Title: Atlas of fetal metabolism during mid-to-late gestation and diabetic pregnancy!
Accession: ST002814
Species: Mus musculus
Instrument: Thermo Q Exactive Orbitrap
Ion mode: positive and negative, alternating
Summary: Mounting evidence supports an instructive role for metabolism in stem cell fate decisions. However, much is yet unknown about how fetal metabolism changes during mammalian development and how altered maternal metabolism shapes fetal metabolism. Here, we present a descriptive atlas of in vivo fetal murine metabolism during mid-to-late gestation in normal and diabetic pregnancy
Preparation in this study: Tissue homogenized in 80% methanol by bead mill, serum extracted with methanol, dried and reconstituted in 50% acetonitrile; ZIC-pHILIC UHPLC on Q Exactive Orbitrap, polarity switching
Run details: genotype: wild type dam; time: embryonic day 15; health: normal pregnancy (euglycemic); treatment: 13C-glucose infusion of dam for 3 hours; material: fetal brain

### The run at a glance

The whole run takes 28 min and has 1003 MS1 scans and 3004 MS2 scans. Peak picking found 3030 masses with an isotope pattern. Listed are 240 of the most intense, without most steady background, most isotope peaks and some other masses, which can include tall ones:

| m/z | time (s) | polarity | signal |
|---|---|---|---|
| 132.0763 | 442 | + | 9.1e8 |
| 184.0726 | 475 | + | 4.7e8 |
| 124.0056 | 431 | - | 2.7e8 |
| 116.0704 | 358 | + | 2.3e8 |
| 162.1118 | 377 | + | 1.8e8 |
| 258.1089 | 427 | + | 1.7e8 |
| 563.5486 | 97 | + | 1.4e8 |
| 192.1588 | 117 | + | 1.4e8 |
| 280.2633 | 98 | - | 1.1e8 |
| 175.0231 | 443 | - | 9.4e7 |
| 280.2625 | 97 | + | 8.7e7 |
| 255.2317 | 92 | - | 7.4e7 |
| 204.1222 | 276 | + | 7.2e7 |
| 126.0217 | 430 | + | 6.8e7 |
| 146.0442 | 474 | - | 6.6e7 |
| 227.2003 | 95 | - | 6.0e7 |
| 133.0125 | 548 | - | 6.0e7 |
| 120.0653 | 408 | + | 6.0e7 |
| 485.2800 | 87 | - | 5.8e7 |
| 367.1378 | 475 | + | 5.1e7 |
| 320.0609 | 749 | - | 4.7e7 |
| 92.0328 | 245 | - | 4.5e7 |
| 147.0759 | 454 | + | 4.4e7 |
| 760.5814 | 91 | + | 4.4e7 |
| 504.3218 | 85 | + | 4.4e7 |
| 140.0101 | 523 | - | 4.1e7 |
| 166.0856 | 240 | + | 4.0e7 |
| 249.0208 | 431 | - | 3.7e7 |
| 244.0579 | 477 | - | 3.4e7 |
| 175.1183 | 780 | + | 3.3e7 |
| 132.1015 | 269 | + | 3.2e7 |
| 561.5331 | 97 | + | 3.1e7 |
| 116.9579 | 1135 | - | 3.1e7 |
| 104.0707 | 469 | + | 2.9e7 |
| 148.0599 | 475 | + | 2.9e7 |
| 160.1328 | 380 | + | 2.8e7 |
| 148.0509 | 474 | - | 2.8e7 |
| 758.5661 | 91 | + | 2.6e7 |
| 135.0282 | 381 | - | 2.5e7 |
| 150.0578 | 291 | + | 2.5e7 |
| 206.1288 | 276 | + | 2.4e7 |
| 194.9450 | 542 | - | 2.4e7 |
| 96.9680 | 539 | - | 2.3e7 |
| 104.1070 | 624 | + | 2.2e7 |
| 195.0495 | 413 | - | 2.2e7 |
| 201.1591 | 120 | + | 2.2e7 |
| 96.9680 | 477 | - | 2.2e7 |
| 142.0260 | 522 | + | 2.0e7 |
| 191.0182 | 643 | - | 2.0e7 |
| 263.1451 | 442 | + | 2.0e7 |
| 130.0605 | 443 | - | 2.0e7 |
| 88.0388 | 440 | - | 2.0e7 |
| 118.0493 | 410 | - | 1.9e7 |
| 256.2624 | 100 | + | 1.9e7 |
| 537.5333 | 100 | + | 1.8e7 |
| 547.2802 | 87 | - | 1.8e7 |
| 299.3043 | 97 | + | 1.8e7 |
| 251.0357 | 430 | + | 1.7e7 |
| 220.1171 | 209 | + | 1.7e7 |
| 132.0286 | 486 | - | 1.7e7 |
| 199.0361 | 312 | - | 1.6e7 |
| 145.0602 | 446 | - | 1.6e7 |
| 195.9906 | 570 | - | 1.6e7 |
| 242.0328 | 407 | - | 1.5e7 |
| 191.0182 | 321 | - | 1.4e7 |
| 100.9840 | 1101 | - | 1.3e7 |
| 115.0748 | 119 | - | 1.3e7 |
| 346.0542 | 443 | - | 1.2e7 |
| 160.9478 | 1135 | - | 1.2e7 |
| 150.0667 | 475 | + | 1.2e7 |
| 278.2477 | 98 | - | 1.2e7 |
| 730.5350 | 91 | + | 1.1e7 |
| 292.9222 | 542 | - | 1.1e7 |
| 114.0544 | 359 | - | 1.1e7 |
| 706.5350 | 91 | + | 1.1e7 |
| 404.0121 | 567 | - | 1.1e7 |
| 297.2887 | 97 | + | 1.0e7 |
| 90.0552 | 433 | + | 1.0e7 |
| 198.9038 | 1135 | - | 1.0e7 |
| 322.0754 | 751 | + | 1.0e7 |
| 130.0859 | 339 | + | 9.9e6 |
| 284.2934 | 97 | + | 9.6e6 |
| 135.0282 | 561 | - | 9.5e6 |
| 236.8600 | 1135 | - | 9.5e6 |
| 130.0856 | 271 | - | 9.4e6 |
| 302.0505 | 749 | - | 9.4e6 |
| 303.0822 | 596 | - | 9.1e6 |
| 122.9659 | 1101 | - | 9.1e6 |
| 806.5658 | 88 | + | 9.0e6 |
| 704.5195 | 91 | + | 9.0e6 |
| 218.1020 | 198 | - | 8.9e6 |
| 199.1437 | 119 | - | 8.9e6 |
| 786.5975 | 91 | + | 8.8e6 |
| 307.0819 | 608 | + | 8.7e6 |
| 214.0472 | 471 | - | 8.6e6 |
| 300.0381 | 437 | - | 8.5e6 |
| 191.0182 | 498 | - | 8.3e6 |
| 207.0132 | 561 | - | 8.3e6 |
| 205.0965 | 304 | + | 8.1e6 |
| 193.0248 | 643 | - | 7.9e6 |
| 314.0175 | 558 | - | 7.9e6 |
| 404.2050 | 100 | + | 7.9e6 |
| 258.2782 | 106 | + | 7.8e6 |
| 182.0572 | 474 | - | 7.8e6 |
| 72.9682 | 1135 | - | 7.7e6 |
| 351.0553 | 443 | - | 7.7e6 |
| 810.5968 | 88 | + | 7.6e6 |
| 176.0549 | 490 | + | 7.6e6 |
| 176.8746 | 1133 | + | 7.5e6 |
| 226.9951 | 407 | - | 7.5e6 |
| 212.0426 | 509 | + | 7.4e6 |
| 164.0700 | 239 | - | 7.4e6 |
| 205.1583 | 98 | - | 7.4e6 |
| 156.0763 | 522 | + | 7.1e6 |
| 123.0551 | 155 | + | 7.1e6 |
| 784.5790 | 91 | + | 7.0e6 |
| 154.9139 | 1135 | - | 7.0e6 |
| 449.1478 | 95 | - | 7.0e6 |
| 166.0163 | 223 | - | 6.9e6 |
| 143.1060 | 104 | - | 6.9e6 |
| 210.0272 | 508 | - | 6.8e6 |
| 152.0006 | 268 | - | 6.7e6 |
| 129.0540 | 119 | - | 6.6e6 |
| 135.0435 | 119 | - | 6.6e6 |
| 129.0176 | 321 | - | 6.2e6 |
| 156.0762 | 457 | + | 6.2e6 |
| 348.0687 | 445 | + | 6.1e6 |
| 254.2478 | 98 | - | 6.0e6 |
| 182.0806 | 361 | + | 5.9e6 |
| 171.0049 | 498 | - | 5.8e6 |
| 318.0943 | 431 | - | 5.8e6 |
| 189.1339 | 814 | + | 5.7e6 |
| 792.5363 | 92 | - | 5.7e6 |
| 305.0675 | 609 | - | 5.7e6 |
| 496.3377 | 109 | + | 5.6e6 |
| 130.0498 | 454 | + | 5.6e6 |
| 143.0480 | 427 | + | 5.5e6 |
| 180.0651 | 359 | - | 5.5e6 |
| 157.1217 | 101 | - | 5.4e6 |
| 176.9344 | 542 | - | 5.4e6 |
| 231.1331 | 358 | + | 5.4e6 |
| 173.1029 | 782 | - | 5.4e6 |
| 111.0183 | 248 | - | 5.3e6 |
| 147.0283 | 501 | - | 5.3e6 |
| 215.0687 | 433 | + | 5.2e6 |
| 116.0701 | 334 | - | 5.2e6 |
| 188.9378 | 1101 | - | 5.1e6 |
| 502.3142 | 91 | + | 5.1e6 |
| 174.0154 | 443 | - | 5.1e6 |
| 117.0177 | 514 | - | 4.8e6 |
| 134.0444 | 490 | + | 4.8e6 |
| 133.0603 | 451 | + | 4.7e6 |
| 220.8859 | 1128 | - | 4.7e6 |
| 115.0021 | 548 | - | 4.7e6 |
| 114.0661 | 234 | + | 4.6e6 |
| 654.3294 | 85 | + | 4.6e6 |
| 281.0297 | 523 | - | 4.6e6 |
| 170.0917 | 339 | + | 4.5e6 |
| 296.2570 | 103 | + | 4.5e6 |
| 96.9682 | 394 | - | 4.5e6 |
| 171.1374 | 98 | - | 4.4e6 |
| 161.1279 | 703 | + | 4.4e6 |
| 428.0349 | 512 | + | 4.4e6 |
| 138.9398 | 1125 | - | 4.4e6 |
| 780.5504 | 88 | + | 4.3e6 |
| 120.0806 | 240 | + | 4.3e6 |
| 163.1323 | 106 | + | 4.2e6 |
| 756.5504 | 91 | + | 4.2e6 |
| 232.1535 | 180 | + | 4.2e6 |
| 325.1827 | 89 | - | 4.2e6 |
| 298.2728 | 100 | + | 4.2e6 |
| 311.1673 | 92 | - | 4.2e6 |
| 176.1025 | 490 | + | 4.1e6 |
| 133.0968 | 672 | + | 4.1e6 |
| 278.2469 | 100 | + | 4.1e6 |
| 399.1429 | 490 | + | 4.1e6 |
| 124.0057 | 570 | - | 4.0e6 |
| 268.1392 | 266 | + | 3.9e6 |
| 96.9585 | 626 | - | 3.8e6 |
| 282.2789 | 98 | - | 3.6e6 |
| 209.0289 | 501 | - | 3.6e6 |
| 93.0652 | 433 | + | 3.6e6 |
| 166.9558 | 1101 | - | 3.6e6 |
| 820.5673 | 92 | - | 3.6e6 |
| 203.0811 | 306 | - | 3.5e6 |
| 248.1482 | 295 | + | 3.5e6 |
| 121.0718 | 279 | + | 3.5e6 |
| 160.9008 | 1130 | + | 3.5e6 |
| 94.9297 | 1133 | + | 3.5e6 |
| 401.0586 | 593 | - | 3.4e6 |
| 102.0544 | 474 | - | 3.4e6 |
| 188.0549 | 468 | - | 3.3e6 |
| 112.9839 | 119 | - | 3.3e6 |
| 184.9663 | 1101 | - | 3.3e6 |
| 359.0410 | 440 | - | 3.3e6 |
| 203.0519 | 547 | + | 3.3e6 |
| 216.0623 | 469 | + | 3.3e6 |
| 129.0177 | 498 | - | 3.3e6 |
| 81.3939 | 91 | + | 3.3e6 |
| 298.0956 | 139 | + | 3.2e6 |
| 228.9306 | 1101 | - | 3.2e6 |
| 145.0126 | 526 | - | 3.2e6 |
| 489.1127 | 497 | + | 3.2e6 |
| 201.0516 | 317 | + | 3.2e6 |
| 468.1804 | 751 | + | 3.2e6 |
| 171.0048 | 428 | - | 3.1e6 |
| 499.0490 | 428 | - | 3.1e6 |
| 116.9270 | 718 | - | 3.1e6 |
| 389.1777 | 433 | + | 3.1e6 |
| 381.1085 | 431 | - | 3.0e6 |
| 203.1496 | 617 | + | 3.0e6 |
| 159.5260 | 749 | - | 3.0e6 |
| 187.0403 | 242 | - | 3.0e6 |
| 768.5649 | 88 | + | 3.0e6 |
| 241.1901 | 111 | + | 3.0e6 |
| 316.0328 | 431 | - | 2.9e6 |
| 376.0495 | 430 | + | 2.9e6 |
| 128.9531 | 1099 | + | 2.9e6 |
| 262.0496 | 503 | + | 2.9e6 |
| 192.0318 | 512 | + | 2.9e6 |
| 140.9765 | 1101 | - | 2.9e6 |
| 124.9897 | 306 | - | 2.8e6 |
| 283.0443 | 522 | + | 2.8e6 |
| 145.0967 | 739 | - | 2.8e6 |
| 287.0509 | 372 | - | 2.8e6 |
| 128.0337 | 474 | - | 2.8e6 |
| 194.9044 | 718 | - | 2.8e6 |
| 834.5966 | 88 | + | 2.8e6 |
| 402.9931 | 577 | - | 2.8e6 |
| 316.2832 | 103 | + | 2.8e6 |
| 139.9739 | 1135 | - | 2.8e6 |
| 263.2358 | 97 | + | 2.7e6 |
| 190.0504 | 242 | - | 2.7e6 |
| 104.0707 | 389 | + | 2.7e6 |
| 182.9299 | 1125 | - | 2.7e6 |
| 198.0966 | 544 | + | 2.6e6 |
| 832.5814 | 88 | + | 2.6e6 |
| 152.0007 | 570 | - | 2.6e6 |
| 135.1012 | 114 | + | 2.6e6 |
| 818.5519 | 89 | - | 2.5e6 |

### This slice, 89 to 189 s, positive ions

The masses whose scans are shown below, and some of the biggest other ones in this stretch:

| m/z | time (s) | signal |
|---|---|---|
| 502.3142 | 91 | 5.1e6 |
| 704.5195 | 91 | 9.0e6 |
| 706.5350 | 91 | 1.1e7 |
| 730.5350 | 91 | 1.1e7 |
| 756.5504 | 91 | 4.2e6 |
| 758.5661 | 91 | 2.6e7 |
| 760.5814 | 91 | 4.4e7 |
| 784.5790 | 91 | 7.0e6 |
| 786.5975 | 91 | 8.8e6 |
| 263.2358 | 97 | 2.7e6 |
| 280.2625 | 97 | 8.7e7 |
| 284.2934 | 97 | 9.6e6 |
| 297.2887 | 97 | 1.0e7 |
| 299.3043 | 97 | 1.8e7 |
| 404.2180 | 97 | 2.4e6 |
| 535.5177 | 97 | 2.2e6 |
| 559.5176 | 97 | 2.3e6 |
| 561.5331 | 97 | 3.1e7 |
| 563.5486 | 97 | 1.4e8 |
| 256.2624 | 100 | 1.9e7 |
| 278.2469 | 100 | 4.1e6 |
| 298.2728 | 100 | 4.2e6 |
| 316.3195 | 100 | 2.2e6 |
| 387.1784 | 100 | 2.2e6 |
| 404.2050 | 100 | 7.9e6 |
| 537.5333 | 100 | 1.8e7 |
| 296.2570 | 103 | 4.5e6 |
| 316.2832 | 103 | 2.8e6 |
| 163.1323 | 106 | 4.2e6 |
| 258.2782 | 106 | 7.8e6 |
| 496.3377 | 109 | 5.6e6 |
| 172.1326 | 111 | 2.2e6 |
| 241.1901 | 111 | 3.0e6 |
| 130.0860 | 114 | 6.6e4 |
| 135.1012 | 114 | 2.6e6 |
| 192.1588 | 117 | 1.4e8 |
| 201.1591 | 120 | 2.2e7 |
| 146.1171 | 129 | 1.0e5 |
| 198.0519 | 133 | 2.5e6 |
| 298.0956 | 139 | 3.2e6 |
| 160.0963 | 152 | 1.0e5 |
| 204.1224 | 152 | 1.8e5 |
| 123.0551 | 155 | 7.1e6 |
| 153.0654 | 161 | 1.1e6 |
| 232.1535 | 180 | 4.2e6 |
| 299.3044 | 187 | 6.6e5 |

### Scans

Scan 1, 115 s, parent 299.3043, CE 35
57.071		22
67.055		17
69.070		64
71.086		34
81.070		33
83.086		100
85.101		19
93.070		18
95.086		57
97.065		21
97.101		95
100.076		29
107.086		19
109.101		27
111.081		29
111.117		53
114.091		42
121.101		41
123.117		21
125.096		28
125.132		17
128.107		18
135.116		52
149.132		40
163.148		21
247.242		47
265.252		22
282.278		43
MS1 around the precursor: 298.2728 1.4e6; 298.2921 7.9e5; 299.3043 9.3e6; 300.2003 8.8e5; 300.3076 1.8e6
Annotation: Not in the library, but it fragments like FA 18:1 amide offset by +17.0265 = +H3N. That gives C18H39N2O+. Probably ammonia added, most simply the ammonium adduct of the same compound; the site is not known.
Peak assignments:
57.071: C4H9+
67.055: C5H7+
69.070: C5H9+
71.086: C5H11+
81.070: C6H9+
83.086: C6H11+
85.101: C6H13+
93.070: C7H9+
95.086: C7H11+
97.065: C6H9O+
97.101: C7H13+
100.076: C5H10NO+ loss of C13H29N
107.086: C8H11+
109.101: C8H13+
111.081: C7H11O+
111.117: C8H15+ loss of C10H24N2O
114.091: C6H12NO+ loss of C12H27N
121.101: C9H13+
123.117: C9H15+
125.096: C8H13O+
125.132: C9H17+ loss of C9H22N2O
128.107: C7H14NO+ loss of C11H25N
135.116: C10H15+
149.132: C11H17+
163.148: C12H19+
282.278: C18H36NO+ loss of NH3

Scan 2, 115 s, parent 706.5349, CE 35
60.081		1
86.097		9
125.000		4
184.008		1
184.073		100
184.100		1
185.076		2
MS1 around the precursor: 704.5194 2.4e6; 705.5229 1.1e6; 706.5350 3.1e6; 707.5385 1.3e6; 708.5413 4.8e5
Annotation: PC 30:0, C38H76NO8P, [M+H]+; phosphatidylcholine by its class-specific fragments. Only the total of carbons and double bonds is known.
Peak assignments:
86.097: C5H12N+
184.073: C5H15NO4P+

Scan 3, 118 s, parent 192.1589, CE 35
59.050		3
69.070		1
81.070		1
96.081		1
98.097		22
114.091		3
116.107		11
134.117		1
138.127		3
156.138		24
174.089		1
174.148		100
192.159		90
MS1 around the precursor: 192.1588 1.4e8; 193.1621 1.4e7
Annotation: Triisopropanolamine, C9H21NO3, [M+H]+, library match (level 2). SMILES CC(O)CN(CC(C)O)CC(C)O.
Peak assignments:
59.050: C3H7O+ loss of C6H15NO2
81.070: C6H9+
96.081: C6H10N+
98.097: C6H12N+
114.091: C6H12NO+
116.107: C6H14NO+ loss of C3H8O2
138.127: C9H16N+ loss of 3 H2O
156.138: C9H18NO+ loss of 2 H2O
174.148: C9H20NO2+ loss of H2O
192.159: C9H22NO3+ (precursor)

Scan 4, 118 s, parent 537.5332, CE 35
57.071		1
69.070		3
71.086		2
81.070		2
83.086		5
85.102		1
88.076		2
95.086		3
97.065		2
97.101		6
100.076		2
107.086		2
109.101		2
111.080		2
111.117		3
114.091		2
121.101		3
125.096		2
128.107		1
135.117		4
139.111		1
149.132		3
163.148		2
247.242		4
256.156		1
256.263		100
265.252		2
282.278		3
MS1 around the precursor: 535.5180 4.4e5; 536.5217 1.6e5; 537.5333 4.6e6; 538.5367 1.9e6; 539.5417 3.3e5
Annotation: Ion formula C34H69N2O2+; adduct and structure open. Confidence 0.90. Likely class: Fatty Acyls.
Peak assignments:
83.086: C6H11+
97.101: C7H13+
256.263: C16H34NO+

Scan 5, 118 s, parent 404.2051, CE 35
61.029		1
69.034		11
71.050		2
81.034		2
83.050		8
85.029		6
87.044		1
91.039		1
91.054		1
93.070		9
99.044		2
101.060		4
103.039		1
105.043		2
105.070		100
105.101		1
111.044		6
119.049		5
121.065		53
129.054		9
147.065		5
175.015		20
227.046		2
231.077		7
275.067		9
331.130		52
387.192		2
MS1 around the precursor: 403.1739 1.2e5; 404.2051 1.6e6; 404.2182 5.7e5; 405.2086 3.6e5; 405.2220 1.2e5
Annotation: C22H30NO6+; most likely C22H26O6 as [M+NH4]+. No structure assigned. Confidence 0.94.
Peak assignments:
69.034: C4H5O+
83.050: C5H7O+
85.029: C4H5O2+
93.070: C7H9+
105.070: C8H9+
111.044: C6H7O2+
119.049: C8H7O+
121.065: C8H9O+
129.054: C6H9O3+
147.065: C6H11O4+
Candidates for C22H26O6 [M+NH4]+, with the chance of each:
Cc1ccc(C2OC3COC(c4ccc(C)cc4)OC3C(C(O)CO)O2)cc1 (0.47)
Cc1ccc(C2OCC(C(O)C(O)C3COC(c4ccc(C)cc4)O3)O2)cc1 (0.09)
Cc1ccccc1C1OC2COC(c3ccccc3C)OC2C(C(O)CO)O1 (0.04)
Cc1ccc(C2OCC(C3OC(c4ccc(C)cc4)OC3C(O)CO)O2)cc1 (0.03)
none of these (0.37)

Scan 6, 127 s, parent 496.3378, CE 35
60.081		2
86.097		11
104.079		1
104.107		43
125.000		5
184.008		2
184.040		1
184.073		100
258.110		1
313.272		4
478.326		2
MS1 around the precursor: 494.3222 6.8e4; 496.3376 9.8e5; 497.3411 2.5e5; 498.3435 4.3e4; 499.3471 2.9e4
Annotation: [M+H]+ of LPC 16:0, C24H50NO7P (rule-based lipid annotation).
Peak assignments:
86.097: C5H12N+
104.107: C5H14NO+
125.000: C2H6O4P+
184.073: C5H15NO4P+

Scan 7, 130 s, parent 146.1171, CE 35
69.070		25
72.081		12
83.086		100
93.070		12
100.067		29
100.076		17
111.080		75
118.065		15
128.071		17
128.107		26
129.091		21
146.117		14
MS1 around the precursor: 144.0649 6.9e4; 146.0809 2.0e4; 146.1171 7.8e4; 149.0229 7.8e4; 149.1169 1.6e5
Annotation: Ion formula C7H16NO2+; adduct and structure open. Confidence 1.00.
Peak assignments:
69.070: C5H9+ loss of C2H7NO2
72.081: C4H10N+ loss of C3H6O2
83.086: C6H11+ loss of CH5NO2
93.070: C7H9+ loss of 2 H2O + NH3
100.076: C5H10NO+ loss of C2H6O
111.080: C7H11O+ loss of H2O + NH3
128.107: C7H14NO+ loss of H2O
129.091: C7H13O2+ loss of NH3
146.117: C7H16NO2+ (precursor)

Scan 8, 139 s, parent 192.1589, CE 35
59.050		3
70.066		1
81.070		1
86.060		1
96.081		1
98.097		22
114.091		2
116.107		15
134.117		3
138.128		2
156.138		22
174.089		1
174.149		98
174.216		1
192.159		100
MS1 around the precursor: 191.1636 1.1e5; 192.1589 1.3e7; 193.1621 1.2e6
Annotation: Putatively Triisopropanolamine (C9H21NO3, [M+H]+): CC(O)CN(CC(C)O)CC(C)O.
Peak assignments:
59.050: C3H7O+ loss of C6H15NO2
81.070: C6H9+
96.081: C6H10N+
98.097: C6H12N+
114.091: C6H12NO+
116.107: C6H14NO+ loss of C3H8O2
138.128: C9H16N+ loss of 3 H2O
156.138: C9H18NO+ loss of 2 H2O
174.149: C9H20NO2+ loss of H2O
192.159: C9H22NO3+ (precursor)

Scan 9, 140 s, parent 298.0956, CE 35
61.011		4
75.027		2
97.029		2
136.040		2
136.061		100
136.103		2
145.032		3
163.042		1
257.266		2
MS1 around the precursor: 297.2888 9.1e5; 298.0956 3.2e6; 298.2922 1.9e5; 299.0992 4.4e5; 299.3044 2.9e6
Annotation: Level 2: 5'-methylthioadenosine | C11H15N5O3S | [M+H]+ | CSCC1OC(n2cnc3c(N)ncnc32)C(O)C1O. Compound class: Nucleosides, nucleotides, and analogues > 5-deoxyribonucleosides.
Peak assignments:
61.011: C2H5S+
75.027: C3H7S+
97.029: C5H5O2+
136.061: C5H6N5+ protonated adenine
145.032: C6H9O2S+ loss of C5H7N5O
163.042: C6H11O3S+ (*C1OC(CSC)C(O)C1O)

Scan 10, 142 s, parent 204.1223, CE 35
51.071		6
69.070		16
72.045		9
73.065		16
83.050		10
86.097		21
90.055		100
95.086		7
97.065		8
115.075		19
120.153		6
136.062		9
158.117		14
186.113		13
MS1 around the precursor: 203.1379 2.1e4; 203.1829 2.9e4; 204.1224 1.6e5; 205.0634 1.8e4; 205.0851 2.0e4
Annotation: Ion formula C9H18NO4+; adduct and structure open. Confidence 0.99. Likely class: Carboxylic acids and derivatives.
Peak assignments:
69.070: C5H9+ loss of C4H9NO4
72.045: C3H6NO+ loss of C6H12O3
73.065: C4H9O+ loss of C5H9NO3
83.050: C5H7O+ loss of C4H11NO3
86.097: C5H12N+ loss of C4H6O4
90.055: C3H8NO2+ loss of C6H10O2
95.086: C7H11+ loss of C2H7NO4
97.065: C6H9O+ loss of C3H9NO3
115.075: C6H11O2+ loss of C3H7NO2
158.117: C8H16NO2+ loss of CH2O2
186.113: C9H16NO3+ loss of H2O

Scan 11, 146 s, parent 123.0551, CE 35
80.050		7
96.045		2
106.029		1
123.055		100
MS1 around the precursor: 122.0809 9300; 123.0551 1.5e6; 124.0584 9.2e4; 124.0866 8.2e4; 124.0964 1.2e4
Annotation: [M+H]+ of C6H6N2O: Nicotinamide, NC(=O)c1cccnc1. Confidence 0.91. Likely class: Pyridines and derivatives.
Peak assignments:
80.050: C5H6N+ loss of HNCO
96.045: C5H6NO+ loss of HCN
106.029: C6H4NO+ loss of NH3
123.055: C6H7N2O+ (precursor)
Candidates for C6H6N2O [M+H]+, with the chance of each:
Nicotinamide, NC(=O)c1cccnc1 (0.91)
none of these (0.09)

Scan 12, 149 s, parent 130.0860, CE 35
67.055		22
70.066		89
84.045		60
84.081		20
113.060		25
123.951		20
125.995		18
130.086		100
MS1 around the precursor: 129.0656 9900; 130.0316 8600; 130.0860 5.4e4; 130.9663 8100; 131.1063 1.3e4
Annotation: C6H12NO2+; most likely C6H11NO2 as [M+H]+. No structure assigned. Confidence 0.76.
Peak assignments:
67.055: C5H7+ loss of CH5NO2
70.066: C4H8N+ loss of C2H4O2
84.045: C4H6NO+ loss of C2H6O
84.081: C5H10N+ loss of CH2O2
113.060: C6H9O2+ loss of NH3
130.086: C6H12NO2+ (precursor)

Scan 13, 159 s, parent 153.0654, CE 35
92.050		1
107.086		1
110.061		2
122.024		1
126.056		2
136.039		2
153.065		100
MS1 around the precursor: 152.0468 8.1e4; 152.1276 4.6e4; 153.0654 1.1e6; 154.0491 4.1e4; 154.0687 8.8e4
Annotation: [M+H]+ of C7H8N2O2: N1-Methyl-2-pyridone-5-carboxamide, Cn1cc(C(N)=O)ccc1=O. Confidence 0.93. Likely class: Pyridines and derivatives.
Peak assignments:
92.050: C6H6N+ loss of CH3NO2
110.061: C6H8NO+ loss of HNCO
122.024: C6H4NO2+ loss of CH5N
126.056: C6H8NO2+ loss of HCN
136.039: C7H6NO2+ loss of NH3
153.065: C7H9N2O2+ (precursor)
Candidates for C7H8N2O2 [M+H]+, with the chance of each:
N1-Methyl-2-pyridone-5-carboxamide, Cn1cc(C(N)=O)ccc1=O (0.93)
none of these (0.07)

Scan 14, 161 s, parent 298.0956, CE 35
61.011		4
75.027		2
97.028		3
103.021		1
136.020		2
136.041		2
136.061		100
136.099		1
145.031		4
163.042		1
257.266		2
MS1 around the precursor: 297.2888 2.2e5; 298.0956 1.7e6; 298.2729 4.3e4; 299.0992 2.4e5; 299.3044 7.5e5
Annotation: [M+H]+ of 5'-methylthioadenosine (C11H15N5O3S); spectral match. CSCC1OC(n2cnc3c(N)ncnc32)C(O)C1O. Compound class: Nucleosides, nucleotides, and analogues / 5-deoxyribonucleosides.
Peak assignments:
61.011: C2H5S+
75.027: C3H7S+
97.028: C5H5O2+
103.021: C4H7OS+ loss of C7H9N5O2
136.061: C5H6N5+ protonated adenine
145.031: C6H9O2S+ loss of C5H7N5O
163.042: C6H11O3S+ (*C1OC(CSC)C(O)C1O)

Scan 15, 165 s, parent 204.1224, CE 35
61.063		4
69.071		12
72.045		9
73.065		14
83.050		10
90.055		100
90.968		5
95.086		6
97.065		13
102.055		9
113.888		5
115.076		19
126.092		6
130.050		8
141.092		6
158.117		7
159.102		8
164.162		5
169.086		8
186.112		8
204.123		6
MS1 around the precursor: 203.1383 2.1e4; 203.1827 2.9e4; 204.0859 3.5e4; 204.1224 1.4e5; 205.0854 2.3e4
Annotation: Ion formula C9H18NO4+; adduct and structure open. Confidence 0.99. Likely class: Carboxylic acids and derivatives.
Peak assignments:
69.071: C5H9+ loss of C4H9NO4
72.045: C3H6NO+ loss of C6H12O3
73.065: C4H9O+ loss of C5H9NO3
83.050: C5H7O+ loss of C4H11NO3
90.055: C3H8NO2+ loss of C6H10O2
95.086: C7H11+ loss of C2H7NO4
97.065: C6H9O+ loss of C3H9NO3
102.055: C4H8NO2+ loss of C5H10O2
115.076: C6H11O2+ loss of C3H7NO2
126.092: C7H12NO+ loss of C2H6O3
130.050: C5H8NO3+ loss of C4H10O
141.092: C8H13O2+ loss of CH5NO2
158.117: C8H16NO2+ loss of CH2O2
159.102: C8H15O3+ loss of CH3NO
169.086: C9H13O3+ loss of H2O + NH3
186.112: C9H16NO3+ loss of H2O
204.123: C9H18NO4+ (precursor)

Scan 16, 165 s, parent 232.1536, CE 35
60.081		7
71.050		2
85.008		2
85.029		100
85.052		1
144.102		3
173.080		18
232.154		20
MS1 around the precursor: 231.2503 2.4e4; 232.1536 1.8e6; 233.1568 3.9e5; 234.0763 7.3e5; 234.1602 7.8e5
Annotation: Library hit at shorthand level: CAR 4:0 | C11H22NO4 | [M]+. Compound class: acylcarnitine.
Peak assignments:
60.081: C3H10N+ loss of C8H12O4
71.050: C4H7O+ loss of C7H15NO3
85.029: C4H5O2+ loss of C7H17NO2
144.102: C7H14NO2+ loss of C4H8O2
173.080: C8H13O4+ loss of C3H9N
232.154: C11H22NO4+ (precursor)

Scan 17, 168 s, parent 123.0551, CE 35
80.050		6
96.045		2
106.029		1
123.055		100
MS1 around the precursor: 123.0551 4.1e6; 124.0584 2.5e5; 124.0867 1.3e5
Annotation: [M+H]+ of C6H6N2O: Nicotinamide, NC(=O)c1cccnc1. Confidence 0.91. Likely class: Pyridines and derivatives.
Peak assignments:
80.050: C5H6N+ loss of HNCO
96.045: C5H6NO+ loss of HCN
106.029: C6H4NO+ loss of NH3
123.055: C6H7N2O+ (precursor)
Candidates for C6H6N2O [M+H]+, with the chance of each:
Nicotinamide, NC(=O)c1cccnc1 (0.91)
none of these (0.09)

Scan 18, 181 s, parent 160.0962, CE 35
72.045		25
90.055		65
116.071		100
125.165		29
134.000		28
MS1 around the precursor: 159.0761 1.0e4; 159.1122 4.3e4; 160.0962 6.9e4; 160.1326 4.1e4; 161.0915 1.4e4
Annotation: Ion formula C7H14NO3+; adduct and structure open. Confidence 0.96.
Peak assignments:
72.045: C3H6NO+ loss of C4H8O2
90.055: C3H8NO2+ loss of C4H6O
116.071: C5H10NO2+ loss of C2H4O
Candidates for C7H13NO3 [M+H]+, with the chance of each:
2-ethenoxyethyl N,N-dimethylcarbamate, C=COCCOC(=O)N(C)C (0.07)
2-(butanoylamino)propanoic acid, CCCC(=O)NC(C)C(=O)O (0.03)
none of these (0.90)

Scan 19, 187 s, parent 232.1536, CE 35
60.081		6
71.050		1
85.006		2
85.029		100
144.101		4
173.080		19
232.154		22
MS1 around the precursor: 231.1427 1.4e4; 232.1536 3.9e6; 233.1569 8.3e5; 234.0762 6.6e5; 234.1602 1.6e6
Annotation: C11H22NO4, seen as [M]+: CAR 4:0. Branching and the place of the chain on the backbone are not determined. Belongs to acylcarnitine.
Peak assignments:
60.081: C3H10N+ loss of C8H12O4
71.050: C4H7O+ loss of C7H15NO3
85.029: C4H5O2+ loss of C7H17NO2
144.101: C7H14NO2+ loss of C4H8O2
173.080: C8H13O4+ loss of C3H9N
232.154: C11H22NO4+ (precursor)

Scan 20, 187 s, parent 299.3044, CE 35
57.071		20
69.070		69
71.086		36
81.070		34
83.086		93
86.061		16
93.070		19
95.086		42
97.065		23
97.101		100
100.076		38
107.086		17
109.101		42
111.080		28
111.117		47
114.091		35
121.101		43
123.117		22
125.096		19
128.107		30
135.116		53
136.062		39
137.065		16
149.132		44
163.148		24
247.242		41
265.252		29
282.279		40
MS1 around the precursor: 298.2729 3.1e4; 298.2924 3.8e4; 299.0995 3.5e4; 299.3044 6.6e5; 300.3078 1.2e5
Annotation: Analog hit: FA 18:1 amide | [M+H]+ | delta +17.0265 | +H3N. That gives C18H39N2O+. Probably ammonia added, most simply the ammonium adduct of the same compound; the site is not known. The scaffold is a hypothesis.
Peak assignments:
57.071: C4H9+
69.070: C5H9+
71.086: C5H11+
81.070: C6H9+
83.086: C6H11+
86.061: C4H8NO+
93.070: C7H9+
95.086: C7H11+
97.065: C6H9O+
97.101: C7H13+
100.076: C5H10NO+ loss of C13H29N
107.086: C8H11+
109.101: C8H13+
111.080: C7H11O+
111.117: C8H15+ loss of C10H24N2O
114.091: C6H12NO+ loss of C12H27N
121.101: C9H13+
123.117: C9H15+
125.096: C8H13O+
128.107: C7H14NO+ loss of C11H25N
135.116: C10H15+
149.132: C11H17+
163.148: C12H19+
282.279: C18H36NO+ loss of NH3

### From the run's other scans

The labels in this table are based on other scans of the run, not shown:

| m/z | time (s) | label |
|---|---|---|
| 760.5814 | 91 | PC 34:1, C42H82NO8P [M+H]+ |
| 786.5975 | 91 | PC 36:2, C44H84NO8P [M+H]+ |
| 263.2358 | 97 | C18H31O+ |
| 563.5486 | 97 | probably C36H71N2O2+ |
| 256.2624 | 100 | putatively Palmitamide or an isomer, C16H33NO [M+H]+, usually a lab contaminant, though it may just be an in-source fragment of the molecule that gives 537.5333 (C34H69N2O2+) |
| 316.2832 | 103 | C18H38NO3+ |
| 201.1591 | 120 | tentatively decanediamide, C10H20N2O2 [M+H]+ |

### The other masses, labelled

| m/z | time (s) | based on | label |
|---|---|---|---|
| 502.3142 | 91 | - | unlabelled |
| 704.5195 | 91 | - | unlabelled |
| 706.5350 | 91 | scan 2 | PC 30:0, C38H76NO8P [M+H]+ |
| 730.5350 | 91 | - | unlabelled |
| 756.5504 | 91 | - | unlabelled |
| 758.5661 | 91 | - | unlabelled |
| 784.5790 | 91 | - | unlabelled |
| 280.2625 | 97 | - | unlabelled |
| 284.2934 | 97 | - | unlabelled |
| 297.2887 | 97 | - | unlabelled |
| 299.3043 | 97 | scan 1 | C18H39N2O+ |
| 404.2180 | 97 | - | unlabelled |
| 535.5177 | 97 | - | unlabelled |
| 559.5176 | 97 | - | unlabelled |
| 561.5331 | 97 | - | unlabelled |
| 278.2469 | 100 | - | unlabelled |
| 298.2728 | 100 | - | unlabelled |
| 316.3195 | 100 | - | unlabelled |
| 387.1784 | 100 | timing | probably [M+H]+ of the molecule that gives 404.2050 (C22H26O6) |
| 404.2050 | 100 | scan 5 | probably C22H26O6 [M+NH4]+ |
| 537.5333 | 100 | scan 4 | C34H69N2O2+ |
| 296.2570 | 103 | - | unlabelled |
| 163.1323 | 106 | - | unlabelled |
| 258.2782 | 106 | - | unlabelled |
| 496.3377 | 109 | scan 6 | LPC 16:0, C24H50NO7P [M+H]+ |
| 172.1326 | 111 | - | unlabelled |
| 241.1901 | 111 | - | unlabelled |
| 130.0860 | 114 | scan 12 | probably C6H11NO2 [M+H]+ |
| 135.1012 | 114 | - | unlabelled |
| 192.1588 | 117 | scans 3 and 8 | putatively Triisopropanolamine, C9H21NO3 [M+H]+, usually a lab contaminant |
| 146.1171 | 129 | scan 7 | C7H16NO2+ |
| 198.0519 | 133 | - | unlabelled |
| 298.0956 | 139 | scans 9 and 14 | putatively 5'-methylthioadenosine, C11H15N5O3S [M+H]+ |
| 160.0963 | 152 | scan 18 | C7H14NO3+ |
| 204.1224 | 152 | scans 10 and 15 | C9H18NO4+ |
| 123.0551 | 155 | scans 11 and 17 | Nicotinamide, C6H6N2O [M+H]+ |
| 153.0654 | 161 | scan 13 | N1-Methyl-2-pyridone-5-carboxamide, C7H8N2O2 [M+H]+ |
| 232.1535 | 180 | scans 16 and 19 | putatively CAR 4:0, C11H22NO4 [M]+ |
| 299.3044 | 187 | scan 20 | C18H39N2O+ |

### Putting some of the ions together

- At 100 s, 2 masses probably come from one molecule, C22H26O6: 404.2050 [M+NH4]+ and 387.1784 [M+H]+.